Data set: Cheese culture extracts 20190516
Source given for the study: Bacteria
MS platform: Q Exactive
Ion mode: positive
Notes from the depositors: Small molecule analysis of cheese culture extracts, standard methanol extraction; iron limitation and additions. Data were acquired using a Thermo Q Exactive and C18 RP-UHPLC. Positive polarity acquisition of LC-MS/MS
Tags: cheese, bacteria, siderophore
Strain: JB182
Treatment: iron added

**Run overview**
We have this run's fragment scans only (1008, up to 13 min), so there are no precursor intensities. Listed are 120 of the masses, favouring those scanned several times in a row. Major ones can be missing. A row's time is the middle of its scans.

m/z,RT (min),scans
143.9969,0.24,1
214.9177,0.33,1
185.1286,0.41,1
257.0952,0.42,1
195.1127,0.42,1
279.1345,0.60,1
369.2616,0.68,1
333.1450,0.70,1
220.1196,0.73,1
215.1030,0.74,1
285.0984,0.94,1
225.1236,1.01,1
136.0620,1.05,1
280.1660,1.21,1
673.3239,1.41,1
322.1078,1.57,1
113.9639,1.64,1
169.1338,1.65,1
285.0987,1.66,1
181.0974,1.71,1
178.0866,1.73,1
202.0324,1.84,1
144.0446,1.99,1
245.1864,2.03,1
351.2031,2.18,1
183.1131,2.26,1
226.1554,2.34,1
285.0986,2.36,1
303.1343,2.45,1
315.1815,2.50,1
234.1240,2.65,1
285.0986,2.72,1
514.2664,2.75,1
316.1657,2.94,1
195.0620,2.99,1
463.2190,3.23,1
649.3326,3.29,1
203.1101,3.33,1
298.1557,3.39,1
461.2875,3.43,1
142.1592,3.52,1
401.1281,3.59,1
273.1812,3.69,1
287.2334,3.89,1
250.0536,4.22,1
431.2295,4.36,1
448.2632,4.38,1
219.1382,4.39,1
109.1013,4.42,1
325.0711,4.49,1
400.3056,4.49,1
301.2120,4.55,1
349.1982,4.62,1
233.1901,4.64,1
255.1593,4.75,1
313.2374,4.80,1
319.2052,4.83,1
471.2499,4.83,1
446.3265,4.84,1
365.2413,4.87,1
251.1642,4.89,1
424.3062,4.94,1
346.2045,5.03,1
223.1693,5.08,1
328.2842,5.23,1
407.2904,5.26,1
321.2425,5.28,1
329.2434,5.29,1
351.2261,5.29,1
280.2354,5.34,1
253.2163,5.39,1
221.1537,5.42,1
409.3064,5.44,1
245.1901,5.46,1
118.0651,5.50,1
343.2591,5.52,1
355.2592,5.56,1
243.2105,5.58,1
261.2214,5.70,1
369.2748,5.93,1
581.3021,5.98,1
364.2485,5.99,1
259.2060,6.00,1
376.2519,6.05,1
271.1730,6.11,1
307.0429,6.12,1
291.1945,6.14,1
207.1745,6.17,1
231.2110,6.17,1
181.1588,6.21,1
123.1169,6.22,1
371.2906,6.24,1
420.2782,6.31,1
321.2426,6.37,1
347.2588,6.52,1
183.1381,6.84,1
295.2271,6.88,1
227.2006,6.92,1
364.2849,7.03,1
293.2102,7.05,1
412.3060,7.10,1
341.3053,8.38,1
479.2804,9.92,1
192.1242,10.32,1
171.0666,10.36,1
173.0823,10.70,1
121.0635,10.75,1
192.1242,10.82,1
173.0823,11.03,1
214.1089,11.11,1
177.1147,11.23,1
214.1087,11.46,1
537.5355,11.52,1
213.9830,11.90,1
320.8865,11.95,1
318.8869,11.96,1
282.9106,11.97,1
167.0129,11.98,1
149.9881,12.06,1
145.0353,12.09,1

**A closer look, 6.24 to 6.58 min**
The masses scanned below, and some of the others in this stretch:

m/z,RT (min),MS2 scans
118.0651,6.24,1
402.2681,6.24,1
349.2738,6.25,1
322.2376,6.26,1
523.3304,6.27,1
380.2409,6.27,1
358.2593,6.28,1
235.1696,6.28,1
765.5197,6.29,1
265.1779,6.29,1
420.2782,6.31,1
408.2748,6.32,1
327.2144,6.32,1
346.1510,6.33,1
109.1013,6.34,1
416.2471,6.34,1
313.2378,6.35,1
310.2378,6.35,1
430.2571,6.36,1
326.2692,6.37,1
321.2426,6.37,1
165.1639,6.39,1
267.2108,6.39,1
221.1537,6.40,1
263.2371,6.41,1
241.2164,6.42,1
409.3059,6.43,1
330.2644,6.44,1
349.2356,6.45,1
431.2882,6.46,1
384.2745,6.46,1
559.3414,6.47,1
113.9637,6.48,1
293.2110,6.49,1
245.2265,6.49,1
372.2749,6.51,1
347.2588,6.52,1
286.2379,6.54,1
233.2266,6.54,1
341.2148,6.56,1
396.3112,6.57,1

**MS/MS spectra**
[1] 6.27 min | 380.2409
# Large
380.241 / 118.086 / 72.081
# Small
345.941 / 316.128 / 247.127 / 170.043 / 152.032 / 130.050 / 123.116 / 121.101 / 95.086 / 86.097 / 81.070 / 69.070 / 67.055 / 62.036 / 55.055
Tentatively 2-(tetradecanoylamino)pentanedioic acid, CCCCCCCCCCCCCC(=O)NC(CCC(=O)O)C(=O)O or a related isomer (C19H35NO5, [M+Na]+). Class: Carboxylic acids and derivatives.
Peak formulas, by exact mass:
55.055 = C4H7+
67.055 = C5H7+
69.070 = C5H9+
72.081 = C4H10N+
81.070 = C6H9+
86.097 = C5H12N+
95.086 = C7H11+
118.086 = C5H12NO2+
121.101 = C9H13+
123.116 = C9H15+
130.050 = C5H8NO3+
152.032 = C5H7NNaO3+
170.043 = C5H9NNaO4+
380.241 = precursor

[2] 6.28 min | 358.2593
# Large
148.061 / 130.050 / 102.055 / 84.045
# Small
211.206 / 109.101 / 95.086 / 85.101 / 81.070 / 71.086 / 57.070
Elutes with scan 1, and together they fit one molecule, C19H35NO5, as [M+Na]+ there and [M+H]+ here. Without that clue: C19H35NO5, [M+H]+, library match (level 2). SMILES CCCCCCCCCCCCCC(=O)NC(CCC(=O)O)C(=O)O Branching and double-bond position are not determined by this spectrum.
Peak formulas, by exact mass:
81.070 = C6H9+
84.045 = C4H6NO+
85.101 = C6H13+
95.086 = C7H11+
102.055 = C4H8NO2+
109.101 = C8H13+
130.050 = C5H8NO3+
148.061 = C5H10NO4+
211.206 = C14H27O+

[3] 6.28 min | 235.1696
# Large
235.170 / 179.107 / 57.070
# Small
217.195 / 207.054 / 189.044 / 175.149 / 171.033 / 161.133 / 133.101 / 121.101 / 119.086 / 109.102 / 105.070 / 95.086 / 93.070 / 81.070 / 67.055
Composition C15H23O2+; not identified further.
Peak formulas, by exact mass:
57.070 = C4H9+
67.055 = C5H7+
81.070 = C6H9+
93.070 = C7H9+
95.086 = C7H11+
105.070 = C8H9+
109.102 = C8H13+
119.086 = C9H11+
121.101 = C9H13+
133.101 = C10H13+
161.133 = C12H17+ (loss of C3H6O2)
175.149 = C13H19+ (loss of C2H4O2)
179.107 = C11H15O2+ (loss of C4H8)
235.170 = precursor

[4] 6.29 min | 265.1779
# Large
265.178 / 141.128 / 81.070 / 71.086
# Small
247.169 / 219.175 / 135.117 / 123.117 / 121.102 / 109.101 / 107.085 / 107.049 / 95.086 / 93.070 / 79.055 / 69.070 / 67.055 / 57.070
Ion formula probably C14H26NaO3+. Another ion of the same compound would help confirm this.
Peak formulas, by exact mass:
57.070 = C4H9+
67.055 = C5H7+
69.070 = C5H9+
71.086 = C5H11+
79.055 = C6H7+
81.070 = C6H9+
93.070 = C7H9+
95.086 = C7H11+
107.049 = C7H7O+
107.085 = C8H11+
109.101 = C8H13+
121.102 = C9H13+
123.117 = C9H15+
135.117 = C10H15+
141.128 = C9H17O+
265.178 = precursor

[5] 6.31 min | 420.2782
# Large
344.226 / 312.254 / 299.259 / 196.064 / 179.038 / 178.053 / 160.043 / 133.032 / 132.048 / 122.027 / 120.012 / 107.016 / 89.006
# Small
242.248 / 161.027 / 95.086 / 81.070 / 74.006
Likely formula C21H41NO5S ([M+H]+, ion C21H42NO5S+). Class: Carboxylic acids and derivatives.
Chance of each structure for C21H41NO5S [M+H]+:
CCCCCCCCCCCCCCC(=O)NC(CSCC(O)CO)C(=O)O (in silico) 0.23
something else 0.77
Peak formulas, by exact mass:
74.006 = C2H4NS+
81.070 = C6H9+
89.006 = C3H5OS+
95.086 = C7H11+
107.016 = C3H7O2S+
120.012 = C3H6NO2S+
122.027 = C3H8NO2S+
132.048 = C5H10NOS+
133.032 = C5H9O2S+
160.043 = C6H10NO2S+
161.027 = C6H9O3S+
178.053 = C6H12NO3S+
179.038 = C6H11O4S+
196.064 = C6H14NO4S+
242.248 = C15H32NO+
299.259 = C18H35O3+
312.254 = C18H34NO3+
344.226 = C18H34NO3S+ (loss of C3H8O2)

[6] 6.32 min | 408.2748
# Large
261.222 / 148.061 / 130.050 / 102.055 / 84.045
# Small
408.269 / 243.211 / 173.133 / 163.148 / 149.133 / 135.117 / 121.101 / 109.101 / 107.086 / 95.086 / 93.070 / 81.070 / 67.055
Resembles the [M+H]+ spectrum of FA 19:2 amide of glutamic acid (m/z 424.3057); the precursor differs by -CH4. That gives C23H37NO5 ([M+H]+).
Peak formulas, by exact mass:
67.055 = C5H7+
81.070 = C6H9+
84.045 = C4H6NO+
93.070 = C7H9+
95.086 = C7H11+
102.055 = C4H8NO2+
107.086 = C8H11+
109.101 = C8H13+
121.101 = C9H13+
130.050 = C5H8NO3+
135.117 = C10H15+
148.061 = C5H10NO4+
149.133 = C11H17+
163.148 = C12H19+
243.211 = C18H27+
261.222 = C18H29O+

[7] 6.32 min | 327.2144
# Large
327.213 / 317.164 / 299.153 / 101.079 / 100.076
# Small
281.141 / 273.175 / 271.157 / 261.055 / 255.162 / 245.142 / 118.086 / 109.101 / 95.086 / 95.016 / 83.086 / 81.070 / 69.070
By mass alone: 118.086 C5H12NO2+, 109.101 C8H13+, 100.076 C5H10NO+, 95.086 C7H11+, 83.086 C6H11+, 81.070 C6H9+, 69.070 C5H9+. Formula: undetermined. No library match.

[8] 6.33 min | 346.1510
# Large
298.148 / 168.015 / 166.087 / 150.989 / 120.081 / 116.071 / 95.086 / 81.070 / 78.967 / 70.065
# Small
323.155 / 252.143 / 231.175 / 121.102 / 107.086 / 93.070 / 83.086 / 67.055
Precursor loses CH4S to 298.148. Tentative formulas, best first: C16H28NO3S2+ 0.73. The first would be C16H27NO3S2 as [M+H]+. Assuming C16H28NO3S2+: fragments: 298.148 C15H24NO3S+, 231.175 C16H23O+, 168.015 C4H10NO2S2+, 166.087 C9H12NO2+, 150.989 C4H7O2S2+, 121.102 C9H13+, 120.081 C8H10N+, 116.071 C5H10NO2+, 107.086 C8H11+, 95.086 C7H11+, 93.070 C7H9+, 83.086 C6H11+, 81.070 C6H9+, 78.967 CH3S2+, 70.065 C4H8N+, 67.055 C5H7+. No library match.

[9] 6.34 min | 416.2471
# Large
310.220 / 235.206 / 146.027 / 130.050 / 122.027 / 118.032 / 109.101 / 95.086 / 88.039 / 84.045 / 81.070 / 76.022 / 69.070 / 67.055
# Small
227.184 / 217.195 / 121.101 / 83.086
Likely formula C21H37NO5S ([M+H]+, ion C21H38NO5S+). Class: Carboxylic acids and derivatives.
Peak formulas, by exact mass:
67.055 = C5H7+
69.070 = C5H9+
76.022 = C2H6NS+
81.070 = C6H9+
83.086 = C6H11+
84.045 = C4H6NO+
88.039 = C3H6NO2+
95.086 = C7H11+
109.101 = C8H13+
118.032 = C4H8NOS+
121.101 = C9H13+
122.027 = C3H8NO2S+
130.050 = C5H8NO3+
146.027 = C5H8NO2S+
217.195 = C16H25+
227.184 = C14H27S+
235.206 = C16H27O+
310.220 = C18H32NOS+

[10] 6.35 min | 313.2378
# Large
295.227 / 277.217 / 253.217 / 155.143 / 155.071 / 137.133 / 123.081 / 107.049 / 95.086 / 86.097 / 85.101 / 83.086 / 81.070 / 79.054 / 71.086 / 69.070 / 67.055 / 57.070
Formula C18H32O4 ([M+H]+), rings plus double bonds: 3. No structure assigned.
Peak formulas, by exact mass:
57.070 = C4H9+
67.055 = C5H7+
69.070 = C5H9+
71.086 = C5H11+
79.054 = C6H7+
81.070 = C6H9+
83.086 = C6H11+
85.101 = C6H13+
95.086 = C7H11+
107.049 = C7H7O+
123.081 = C8H11O+
137.133 = C10H17+
155.071 = C8H11O3+
155.143 = C10H19O+
253.217 = C16H29O2+ (loss of C2H4O2)
277.217 = C18H29O2+ (loss of 2 H2O)
295.227 = C18H31O3+ (loss of H2O)

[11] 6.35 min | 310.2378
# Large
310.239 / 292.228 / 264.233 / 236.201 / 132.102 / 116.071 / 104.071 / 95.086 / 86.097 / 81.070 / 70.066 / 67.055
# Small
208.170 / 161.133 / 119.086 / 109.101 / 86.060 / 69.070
Composition C18H32NO3+; not identified further. Class: Carboxylic acids and derivatives.
Peak formulas, by exact mass:
67.055 = C5H7+
69.070 = C5H9+
70.066 = C4H8N+
81.070 = C6H9+
86.060 = C4H8NO+
86.097 = C5H12N+
95.086 = C7H11+
104.071 = C4H10NO2+
109.101 = C8H13+
116.071 = C5H10NO2+
119.086 = C9H11+
132.102 = C6H14NO2+
161.133 = C12H17+
208.170 = C13H22NO+
236.201 = C15H26NO+ (loss of C3H6O2)
264.233 = C17H30NO+ (loss of CH2O2)
292.228 = C18H30NO2+ (loss of H2O)
310.239 = precursor

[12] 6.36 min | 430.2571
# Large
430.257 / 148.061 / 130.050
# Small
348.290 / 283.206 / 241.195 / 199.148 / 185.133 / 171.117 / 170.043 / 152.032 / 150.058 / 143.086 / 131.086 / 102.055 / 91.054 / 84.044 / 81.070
Elutes with scan 6, and the two masses fit one molecule, C23H37NO5, as [M+H]+ there and [M+Na]+ here. The ion is then C23H37NNaO5+.
Peak formulas, by exact mass:
81.070 = C6H9+
84.044 = C4H6NO+
91.054 = C7H7+
102.055 = C4H8NO2+
130.050 = C5H8NO3+
131.086 = C10H11+
143.086 = C11H11+
148.061 = C5H10NO4+
152.032 = C5H7NNaO3+
170.043 = C5H9NNaO4+
171.117 = C13H15+
185.133 = C14H17+
199.148 = C15H19+
241.195 = C18H25+
283.206 = C20H27O+
430.257 = precursor

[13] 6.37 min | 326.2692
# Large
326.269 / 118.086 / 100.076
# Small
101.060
Level 3: related to the [M+H]+ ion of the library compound, CCCCCCCCCCCCC(=O)NC(C(=O)O)C(C)C, with +C (+12.0000 Da). Ion C19H36NO3+, neutral C19H35NO3.
Peak formulas, by exact mass:
100.076 = C5H10NO+
101.060 = C5H9O2+
118.086 = C5H12NO2+
326.269 = precursor

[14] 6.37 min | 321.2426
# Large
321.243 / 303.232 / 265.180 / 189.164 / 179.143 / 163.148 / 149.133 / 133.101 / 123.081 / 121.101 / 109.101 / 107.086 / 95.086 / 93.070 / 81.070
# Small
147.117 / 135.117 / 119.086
Likely formula C20H32O3 ([M+H]+, ion C20H33O3+).
Peak formulas, by exact mass:
81.070 = C6H9+
93.070 = C7H9+
95.086 = C7H11+
107.086 = C8H11+
109.101 = C8H13+
119.086 = C9H11+
121.101 = C9H13+
123.081 = C8H11O+
133.101 = C10H13+
135.117 = C10H15+
147.117 = C11H15+
149.133 = C11H17+
163.148 = C12H19+
179.143 = C12H19O+
189.164 = C14H21+
265.180 = C16H25O3+ (loss of C4H8)
303.232 = C20H31O2+ (loss of H2O)
321.243 = precursor

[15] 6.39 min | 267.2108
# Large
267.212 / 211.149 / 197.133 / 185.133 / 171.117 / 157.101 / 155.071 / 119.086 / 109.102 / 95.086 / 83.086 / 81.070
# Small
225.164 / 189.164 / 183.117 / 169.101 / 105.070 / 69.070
Composition C20H27+; not identified further.
Peak formulas, by exact mass:
69.070 = C5H9+
81.070 = C6H9+
83.086 = C6H11+
95.086 = C7H11+
105.070 = C8H9+
109.102 = C8H13+
119.086 = C9H11+
157.101 = C12H13+
169.101 = C13H13+ (loss of C7H14)
171.117 = C13H15+ (loss of C7H12)
183.117 = C14H15+ (loss of C6H12)
185.133 = C14H17+ (loss of C6H10)
189.164 = C14H21+ (loss of C6H6)
197.133 = C15H17+ (loss of C5H10)
211.149 = C16H19+ (loss of C4H8)
225.164 = C17H21+ (loss of C3H6)
267.212 = precursor

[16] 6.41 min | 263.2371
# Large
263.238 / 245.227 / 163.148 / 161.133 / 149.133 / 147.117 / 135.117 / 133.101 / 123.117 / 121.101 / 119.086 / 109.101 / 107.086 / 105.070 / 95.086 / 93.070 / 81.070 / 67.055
Composition C18H31O+; not identified further. Class: Fatty Acyls.
Peak formulas, by exact mass:
67.055 = C5H7+
81.070 = C6H9+
93.070 = C7H9+
95.086 = C7H11+
105.070 = C8H9+
107.086 = C8H11+
109.101 = C8H13+
119.086 = C9H11+
121.101 = C9H13+
123.117 = C9H15+
133.101 = C10H13+
135.117 = C10H15+
147.117 = C11H15+
149.133 = C11H17+
161.133 = C12H17+
163.148 = C12H19+
245.227 = C18H29+ (loss of H2O)
263.238 = precursor

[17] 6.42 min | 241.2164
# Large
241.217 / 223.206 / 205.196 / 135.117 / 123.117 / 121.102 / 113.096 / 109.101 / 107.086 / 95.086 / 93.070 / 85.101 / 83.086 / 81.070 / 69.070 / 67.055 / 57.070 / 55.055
Composition C15H29O2+; not identified further.
Peak formulas, by exact mass:
55.055 = C4H7+
57.070 = C4H9+
67.055 = C5H7+
69.070 = C5H9+
81.070 = C6H9+
83.086 = C6H11+
85.101 = C6H13+
93.070 = C7H9+
95.086 = C7H11+
107.086 = C8H11+
109.101 = C8H13+
113.096 = C7H13O+
121.102 = C9H13+
123.117 = C9H15+
205.196 = C15H25+ (loss of 2 H2O)
223.206 = C15H27O+ (loss of H2O)
241.217 = precursor

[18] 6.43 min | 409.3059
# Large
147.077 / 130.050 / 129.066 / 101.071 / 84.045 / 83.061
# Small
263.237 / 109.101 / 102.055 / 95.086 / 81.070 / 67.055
Likely formula C23H40N2O4 ([M+H]+, ion C23H41N2O4+). Class: Carboxylic acids and derivatives.
Peak formulas, by exact mass:
67.055 = C5H7+
81.070 = C6H9+
83.061 = C4H7N2+
84.045 = C4H6NO+
95.086 = C7H11+
101.071 = C4H9N2O+
102.055 = C4H8NO2+
129.066 = C5H9N2O2+
130.050 = C5H8NO3+
147.077 = C5H11N2O3+
263.237 = C18H31O+

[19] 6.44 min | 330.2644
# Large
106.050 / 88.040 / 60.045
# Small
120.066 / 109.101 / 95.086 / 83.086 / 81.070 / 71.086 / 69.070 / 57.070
Likely formula C18H35NO4 ([M+H]+, ion C18H36NO4+). Class: Carboxylic acids and derivatives.
Peak formulas, by exact mass:
57.070 = C4H9+
60.045 = C2H6NO+
81.070 = C6H9+
88.040 = C3H6NO2+
95.086 = C7H11+
106.050 = C3H8NO3+
120.066 = C4H10NO3+

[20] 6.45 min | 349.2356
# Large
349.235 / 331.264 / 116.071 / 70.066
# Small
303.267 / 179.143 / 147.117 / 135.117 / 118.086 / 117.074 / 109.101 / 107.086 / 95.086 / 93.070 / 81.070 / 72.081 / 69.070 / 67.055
By mass alone: 147.117 C11H15+, 135.117 C10H15+, 118.086 C5H12NO2+, 116.071 C5H10NO2+, 109.101 C8H13+, 107.086 C8H11+, 95.086 C7H11+, 93.070 C7H9+, 81.070 C6H9+, 72.081 C4H10N+, 70.066 C4H8N+, 69.070 C5H9+, 67.055 C5H7+. Possible markers: 70.066 (proline immonium). Formula: undetermined. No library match.

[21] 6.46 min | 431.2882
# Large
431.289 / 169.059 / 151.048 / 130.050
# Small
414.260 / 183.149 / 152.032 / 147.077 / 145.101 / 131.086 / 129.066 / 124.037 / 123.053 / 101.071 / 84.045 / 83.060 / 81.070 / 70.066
Appears at about the same time as scan 18, and together they fit one molecule, C23H40N2O4, as [M+H]+ there and [M+Na]+ here. A weak lead: FA 18:2 amide of glutamine, C23H40N2O4, [M+Na]+.
Peak formulas, by exact mass:
70.066 = C4H8N+
81.070 = C6H9+
83.060 = C4H7N2+
84.045 = C4H6NO+
101.071 = C4H9N2O+
123.053 = C4H8N2NaO+
124.037 = C4H7NNaO2+
129.066 = C5H9N2O2+
130.050 = C5H8NO3+
131.086 = C10H11+
145.101 = C11H13+
147.077 = C5H11N2O3+
151.048 = C5H8N2NaO2+
152.032 = C5H7NNaO3+
169.059 = C5H10N2NaO3+
183.149 = C10H19N2O+
431.289 = precursor

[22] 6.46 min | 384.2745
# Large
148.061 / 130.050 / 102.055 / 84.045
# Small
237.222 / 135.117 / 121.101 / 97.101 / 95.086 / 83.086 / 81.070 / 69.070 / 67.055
Lipid FA 16:1 amide of glutamic acid (C21H37NO5, [M+H]+), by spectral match. (N-acyl amide).
Peak formulas, by exact mass:
81.070 = C6H9+
83.086 = C6H11+
84.045 = C4H6NO+
95.086 = C7H11+
97.101 = C7H13+
102.055 = C4H8NO2+
121.101 = C9H13+
130.050 = C5H8NO3+
135.117 = C10H15+
148.061 = C5H10NO4+
237.222 = C16H29O+

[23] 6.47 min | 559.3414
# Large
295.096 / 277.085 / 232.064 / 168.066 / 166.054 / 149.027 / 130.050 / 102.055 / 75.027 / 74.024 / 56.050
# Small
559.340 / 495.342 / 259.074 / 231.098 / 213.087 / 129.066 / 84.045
By mass alone: 168.066 C8H10NO3+, 130.050 C5H8NO3+, 129.066 C5H9N2O2+, 102.055 C4H8NO2+, 84.045 C4H6NO+, 74.024 C2H4NO2+, 56.050 C3H6N+. Tentative formulas, best first: C28H51N2O7S+ 0.18. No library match.

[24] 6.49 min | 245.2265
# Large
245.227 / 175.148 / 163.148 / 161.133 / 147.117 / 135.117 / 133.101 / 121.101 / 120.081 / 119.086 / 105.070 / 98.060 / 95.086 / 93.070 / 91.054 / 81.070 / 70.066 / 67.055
By mass alone: 163.148 C12H19+, 161.133 C12H17+, 147.117 C11H15+, 135.117 C10H15+, 133.101 C10H13+, 121.101 C9H13+, 119.086 C9H11+, 105.070 C8H9+, 95.086 C7H11+, 93.070 C7H9+, 91.054 C7H7+, 81.070 C6H9+, 67.055 C5H7+. Possible markers: 91.054 (benzyl or tropylium). Formula: undetermined. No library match.

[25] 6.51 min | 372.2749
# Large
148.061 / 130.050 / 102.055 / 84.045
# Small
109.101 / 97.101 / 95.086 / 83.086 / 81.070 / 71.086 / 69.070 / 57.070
Likely formula C20H37NO5 ([M+H]+, ion C20H38NO5+). Class: Carboxylic acids and derivatives.
Chance of each structure for C20H37NO5 [M+H]+:
2-(pentadecanoylamino)pentanedioic acid, CCCCCCCCCCCCCCC(=O)NC(CCC(=O)O)C(=O)O (in silico) 0.10
something else 0.90
Peak formulas, by exact mass:
57.070 = C4H9+
69.070 = C5H9+
71.086 = C5H11+
81.070 = C6H9+
84.045 = C4H6NO+
95.086 = C7H11+
102.055 = C4H8NO2+
130.050 = C5H8NO3+
148.061 = C5H10NO4+

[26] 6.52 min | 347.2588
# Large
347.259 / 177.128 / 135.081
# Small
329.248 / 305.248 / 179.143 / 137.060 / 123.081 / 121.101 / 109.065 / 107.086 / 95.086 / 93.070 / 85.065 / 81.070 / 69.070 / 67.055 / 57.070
Composition C22H35O3+; not identified further.
Chance of each structure for C22H34O3 [M+H]+:
CCCC=Cc1oc(C=CCCCCCCCCC(=O)O)c(C)c1C (in silico) 0.10
something else 0.90
Peak formulas, by exact mass:
57.070 = C4H9+
67.055 = C5H7+
69.070 = C5H9+
81.070 = C6H9+
85.065 = C5H9O+
93.070 = C7H9+
95.086 = C7H11+
107.086 = C8H11+
109.065 = C7H9O+
121.101 = C9H13+
123.081 = C8H11O+
135.081 = C9H11O+
137.060 = C8H9O2+
177.128 = C12H17O+
179.143 = C12H19O+
305.248 = C20H33O2+ (loss of C2H2O)
329.248 = C22H33O2+ (loss of H2O)
347.259 = precursor

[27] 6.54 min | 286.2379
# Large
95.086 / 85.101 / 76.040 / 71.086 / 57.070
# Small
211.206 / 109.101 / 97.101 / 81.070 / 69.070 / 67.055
Level 2: Gly-C14:0 | C16H31NO3 | [M+H]+ | CCCCCCCCCCCCCC(=O)NCC(=O)O Chain, branch and double-bond positions are not determined.
Peak formulas, by exact mass:
57.070 = C4H9+
67.055 = C5H7+
69.070 = C5H9+
71.086 = C5H11+
76.040 = C2H6NO2+
81.070 = C6H9+
85.101 = C6H13+
95.086 = C7H11+
97.101 = C7H13+
109.101 = C8H13+

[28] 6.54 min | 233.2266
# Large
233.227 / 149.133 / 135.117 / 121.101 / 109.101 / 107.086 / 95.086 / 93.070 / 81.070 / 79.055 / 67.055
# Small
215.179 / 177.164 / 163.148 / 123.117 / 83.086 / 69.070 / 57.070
Composition C17H29+; not identified further.
Peak formulas, by exact mass:
57.070 = C4H9+
67.055 = C5H7+
69.070 = C5H9+
79.055 = C6H7+
81.070 = C6H9+
83.086 = C6H11+
93.070 = C7H9+
95.086 = C7H11+
107.086 = C8H11+
109.101 = C8H13+
121.101 = C9H13+
123.117 = C9H15+
135.117 = C10H15+ (loss of C7H14)
149.133 = C11H17+ (loss of C6H12)
163.148 = C12H19+ (loss of C5H10)
177.164 = C13H21+ (loss of C4H8)
233.227 = precursor

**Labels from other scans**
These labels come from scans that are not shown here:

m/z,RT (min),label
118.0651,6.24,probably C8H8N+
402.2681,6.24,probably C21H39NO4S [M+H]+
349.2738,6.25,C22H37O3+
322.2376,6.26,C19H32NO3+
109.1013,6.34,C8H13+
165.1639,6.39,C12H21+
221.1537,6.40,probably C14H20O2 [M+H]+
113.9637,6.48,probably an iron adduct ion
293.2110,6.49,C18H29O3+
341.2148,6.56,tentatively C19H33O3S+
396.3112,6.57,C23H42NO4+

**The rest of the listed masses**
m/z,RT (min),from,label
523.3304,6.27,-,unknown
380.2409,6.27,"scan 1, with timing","tentatively 2-(tetradecanoylamino)pentanedioic acid or an isomer, C19H35NO5 [M+Na]+, though it may just be [M+Na]+ of the molecule that gives 358.2593 (putatively CCCCCCCCCCCCCC(=O)NC(CCC(=O)O)C(=O)O or an isomer)"
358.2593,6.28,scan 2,"putatively CCCCCCCCCCCCCC(=O)NC(CCC(=O)O)C(=O)O or an isomer, C19H35NO5 [M+H]+"
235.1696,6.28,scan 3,C15H23O2+
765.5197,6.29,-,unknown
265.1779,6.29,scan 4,tentatively C14H26NaO3+
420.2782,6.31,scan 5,probably C21H41NO5S [M+H]+
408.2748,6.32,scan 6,probably C23H37NO5 [M+H]+
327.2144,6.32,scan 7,unknown
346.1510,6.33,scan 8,unknown
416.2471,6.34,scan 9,probably C21H37NO5S [M+H]+
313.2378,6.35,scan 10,probably C18H32O4 [M+H]+
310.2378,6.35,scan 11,C18H32NO3+
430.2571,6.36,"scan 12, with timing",probably [M+Na]+ of the molecule that gives 408.2748 (C23H37NO5)
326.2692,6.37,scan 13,probably C19H35NO3 [M+H]+
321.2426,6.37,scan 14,probably C20H32O3 [M+H]+
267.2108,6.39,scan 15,C20H27+
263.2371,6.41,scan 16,C18H31O+
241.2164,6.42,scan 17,C15H29O2+
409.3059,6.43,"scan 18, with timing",probably [M+H]+ of the molecule that gives 431.2882 (tentatively FA 18:2 amide of glutamine)
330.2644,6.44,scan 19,probably C18H35NO4 [M+H]+
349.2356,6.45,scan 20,unknown
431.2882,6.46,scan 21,"tentatively FA 18:2 amide of glutamine, C23H40N2O4 [M+Na]+"
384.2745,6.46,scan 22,"putatively FA 16:1 amide of glutamic acid, C21H37NO5 [M+H]+"
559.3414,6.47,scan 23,unknown
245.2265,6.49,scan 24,unknown
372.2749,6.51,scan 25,probably C20H37NO5 [M+H]+
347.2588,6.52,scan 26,C22H35O3+
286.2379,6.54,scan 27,"putatively Gly-C14:0 or an isomer, C16H31NO3 [M+H]+"
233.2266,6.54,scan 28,C17H29+

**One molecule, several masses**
- At 6.32 min, 2 masses probably come from one molecule, C23H37NO5: 408.2748 [M+H]+ and 430.2571 [M+Na]+.
- At 6.46 min, 2 masses probably come from one molecule, tentatively FA 18:2 amide of glutamine (C23H40N2O4): 431.2882 [M+Na]+ and 409.3059 [M+H]+.